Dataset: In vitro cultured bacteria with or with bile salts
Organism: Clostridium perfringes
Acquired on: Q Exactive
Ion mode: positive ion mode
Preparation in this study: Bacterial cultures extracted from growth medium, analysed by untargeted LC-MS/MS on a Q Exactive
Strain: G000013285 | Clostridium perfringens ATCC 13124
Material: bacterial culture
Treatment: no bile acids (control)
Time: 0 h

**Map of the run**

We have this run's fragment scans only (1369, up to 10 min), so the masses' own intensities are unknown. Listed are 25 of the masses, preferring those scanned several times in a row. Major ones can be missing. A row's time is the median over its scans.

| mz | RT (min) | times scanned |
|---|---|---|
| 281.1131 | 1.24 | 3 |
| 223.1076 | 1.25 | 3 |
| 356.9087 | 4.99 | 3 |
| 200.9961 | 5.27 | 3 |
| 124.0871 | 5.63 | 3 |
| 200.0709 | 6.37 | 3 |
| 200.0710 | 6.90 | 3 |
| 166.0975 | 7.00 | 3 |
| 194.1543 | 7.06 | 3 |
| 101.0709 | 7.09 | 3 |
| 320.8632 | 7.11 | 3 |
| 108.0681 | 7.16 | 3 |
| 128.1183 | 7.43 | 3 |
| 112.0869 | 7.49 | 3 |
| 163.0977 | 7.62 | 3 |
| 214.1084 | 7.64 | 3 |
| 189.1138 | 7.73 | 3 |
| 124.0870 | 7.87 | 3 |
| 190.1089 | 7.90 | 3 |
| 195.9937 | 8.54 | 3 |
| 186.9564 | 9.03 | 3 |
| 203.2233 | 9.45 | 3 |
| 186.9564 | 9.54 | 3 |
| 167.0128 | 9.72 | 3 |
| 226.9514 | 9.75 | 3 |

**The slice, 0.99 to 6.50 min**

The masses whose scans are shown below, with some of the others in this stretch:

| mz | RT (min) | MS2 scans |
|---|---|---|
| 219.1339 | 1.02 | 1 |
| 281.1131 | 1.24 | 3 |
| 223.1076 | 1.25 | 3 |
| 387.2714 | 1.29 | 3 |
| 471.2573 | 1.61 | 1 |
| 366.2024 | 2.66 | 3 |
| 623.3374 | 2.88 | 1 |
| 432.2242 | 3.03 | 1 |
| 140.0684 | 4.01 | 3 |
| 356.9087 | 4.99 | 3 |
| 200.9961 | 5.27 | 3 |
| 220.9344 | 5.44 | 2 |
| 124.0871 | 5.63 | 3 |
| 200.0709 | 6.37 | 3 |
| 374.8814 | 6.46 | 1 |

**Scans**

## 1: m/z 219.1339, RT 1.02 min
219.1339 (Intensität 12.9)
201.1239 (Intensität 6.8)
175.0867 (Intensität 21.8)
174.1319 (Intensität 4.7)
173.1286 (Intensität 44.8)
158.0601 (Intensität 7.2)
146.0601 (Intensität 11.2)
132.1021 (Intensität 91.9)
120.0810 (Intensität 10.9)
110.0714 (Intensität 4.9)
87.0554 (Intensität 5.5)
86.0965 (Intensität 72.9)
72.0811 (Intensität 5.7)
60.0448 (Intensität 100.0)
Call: Ion C9H19N2O4+, likely [M+H]+ of C9H18N2O4; structure open. (p = 0.97). Class: Carboxylic acids and derivatives.
Peak assignments:
- 60.0448 = C2H6NO+
- 72.0811 = C4H10N+
- 86.0965 = C5H12N+
- 87.0554 = C3H7N2O+
- 120.0810 = C8H10N+
- 132.1021 = C6H14NO2+
- 173.1286 = C8H17N2O2+
- 201.1239 = C9H17N2O3+
- 219.1339 = C9H19N2O4+ (precursor)

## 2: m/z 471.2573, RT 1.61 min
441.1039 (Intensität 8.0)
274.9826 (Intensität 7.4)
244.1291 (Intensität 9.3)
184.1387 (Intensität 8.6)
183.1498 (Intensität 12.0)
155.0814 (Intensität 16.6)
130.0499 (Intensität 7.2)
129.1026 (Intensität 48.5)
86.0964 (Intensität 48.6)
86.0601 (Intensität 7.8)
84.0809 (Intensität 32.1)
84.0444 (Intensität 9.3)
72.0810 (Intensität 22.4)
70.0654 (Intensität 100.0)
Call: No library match. Formula: undetermined. By mass alone: 155.0814 C7H11N2O2+, 130.0499 C5H8NO3+, 129.1026 C6H13N2O+, 86.0964 C5H12N+, 86.0601 C4H8NO+, 84.0809 C5H10N+, 84.0444 C4H6NO+, 72.0810 C4H10N+, 70.0654 C4H8N+. Commonly read as 86.0964 (leucine or isoleucine immonium), 84.0809 (lysine or pipecolate immonium), 70.0654 (proline immonium), though other structures fit.

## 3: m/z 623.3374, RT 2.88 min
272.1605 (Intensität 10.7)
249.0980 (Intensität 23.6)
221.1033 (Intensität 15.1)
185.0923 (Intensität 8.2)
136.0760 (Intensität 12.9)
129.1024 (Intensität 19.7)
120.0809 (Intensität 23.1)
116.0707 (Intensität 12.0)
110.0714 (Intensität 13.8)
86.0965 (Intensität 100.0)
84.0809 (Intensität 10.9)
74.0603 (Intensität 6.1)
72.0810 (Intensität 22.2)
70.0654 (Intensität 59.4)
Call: Tentative composition C27H48N6NaO9+. This ion alone may not settle the call. (p = 0.68).
Peak assignments:
- 70.0654 = C4H8N+
- 72.0810 = C4H10N+
- 74.0603 = C3H8NO+
- 84.0809 = C5H10N+
- 86.0965 = C5H12N+
- 110.0714 = C5H8N3+
- 116.0707 = C5H10NO2+
- 120.0809 = C8H10N+
- 129.1024 = C6H13N2O+
- 136.0760 = C8H10NO+
- 185.0923 = C8H13N2O3+
- 221.1033 = C10H13N4O2+
- 272.1605 = C12H22N3O4+

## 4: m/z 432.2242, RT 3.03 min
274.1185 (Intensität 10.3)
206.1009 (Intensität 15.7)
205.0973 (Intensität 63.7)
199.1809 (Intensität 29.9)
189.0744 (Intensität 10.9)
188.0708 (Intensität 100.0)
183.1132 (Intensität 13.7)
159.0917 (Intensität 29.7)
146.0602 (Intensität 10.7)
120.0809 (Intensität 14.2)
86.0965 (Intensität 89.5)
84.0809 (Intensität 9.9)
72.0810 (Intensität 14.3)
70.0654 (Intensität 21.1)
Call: Tentatively CCC(C)C(N)C(=O)NC(CC(N)=O)C(=O)NC(Cc1c[nH]c2ccccc12)C(=O)O or a related isomer (C21H29N5O5, [M+H]+). (p = 0.51).
Peak assignments:
- 70.0654 = C4H8N+
- 72.0810 = C4H10N+
- 84.0809 = C5H10N+
- 86.0965 = C5H12N+
- 120.0809 = C8H10N+
- 146.0602 = C9H8NO+
- 159.0917 = C10H11N2+
- 183.1132 = C9H15N2O2+
- 188.0708 = C11H10NO2+
- 199.1809 = C11H23N2O+
- 205.0973 = C11H13N2O2+
- 274.1185 = C14H16N3O3+

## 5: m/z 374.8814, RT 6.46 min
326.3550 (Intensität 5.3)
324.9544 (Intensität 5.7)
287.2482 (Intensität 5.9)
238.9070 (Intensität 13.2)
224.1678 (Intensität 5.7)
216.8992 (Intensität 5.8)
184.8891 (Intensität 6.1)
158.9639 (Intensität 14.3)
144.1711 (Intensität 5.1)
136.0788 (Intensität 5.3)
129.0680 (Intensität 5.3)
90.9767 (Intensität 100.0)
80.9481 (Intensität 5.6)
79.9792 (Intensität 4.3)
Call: Reads as inorganic or metal-containing ion. (p = 0.80)

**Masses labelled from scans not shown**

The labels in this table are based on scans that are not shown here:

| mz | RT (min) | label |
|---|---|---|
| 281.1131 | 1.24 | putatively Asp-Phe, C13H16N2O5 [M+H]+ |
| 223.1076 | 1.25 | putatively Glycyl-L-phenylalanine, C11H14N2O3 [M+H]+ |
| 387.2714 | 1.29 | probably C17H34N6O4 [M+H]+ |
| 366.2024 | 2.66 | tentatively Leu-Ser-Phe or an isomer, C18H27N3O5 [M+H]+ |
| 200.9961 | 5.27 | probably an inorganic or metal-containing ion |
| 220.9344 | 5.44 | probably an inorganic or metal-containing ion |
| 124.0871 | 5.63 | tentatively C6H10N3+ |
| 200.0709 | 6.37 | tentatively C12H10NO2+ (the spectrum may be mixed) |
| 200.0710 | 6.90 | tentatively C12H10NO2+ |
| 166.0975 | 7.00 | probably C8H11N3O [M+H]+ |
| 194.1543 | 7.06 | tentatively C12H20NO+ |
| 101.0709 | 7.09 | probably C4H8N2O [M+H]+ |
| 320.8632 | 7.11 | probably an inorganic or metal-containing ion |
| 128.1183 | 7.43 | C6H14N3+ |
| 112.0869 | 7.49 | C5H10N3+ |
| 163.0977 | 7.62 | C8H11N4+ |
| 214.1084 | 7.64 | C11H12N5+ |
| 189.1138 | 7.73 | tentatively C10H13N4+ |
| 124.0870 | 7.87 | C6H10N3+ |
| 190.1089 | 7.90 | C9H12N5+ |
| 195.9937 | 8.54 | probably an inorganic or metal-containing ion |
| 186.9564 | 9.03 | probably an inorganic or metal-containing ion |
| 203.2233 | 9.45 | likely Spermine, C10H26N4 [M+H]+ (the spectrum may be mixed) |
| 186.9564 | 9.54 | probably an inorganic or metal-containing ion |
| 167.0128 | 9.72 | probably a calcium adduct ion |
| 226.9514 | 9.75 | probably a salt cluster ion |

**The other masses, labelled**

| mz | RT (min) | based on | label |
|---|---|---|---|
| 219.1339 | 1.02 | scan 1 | probably C9H18N2O4 [M+H]+ |
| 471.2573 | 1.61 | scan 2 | no label |
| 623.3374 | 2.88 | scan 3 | tentatively C27H48N6NaO9+ |
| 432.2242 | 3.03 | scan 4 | tentatively CCC(C)C(N)C(=O)NC(CC(N)=O)C(=O)NC(Cc1c[nH]c2ccccc12)C(=O)O or an isomer, C21H29N5O5 [M+H]+ |
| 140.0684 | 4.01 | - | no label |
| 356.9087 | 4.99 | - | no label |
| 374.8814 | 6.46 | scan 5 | probably an inorganic or metal-containing ion |
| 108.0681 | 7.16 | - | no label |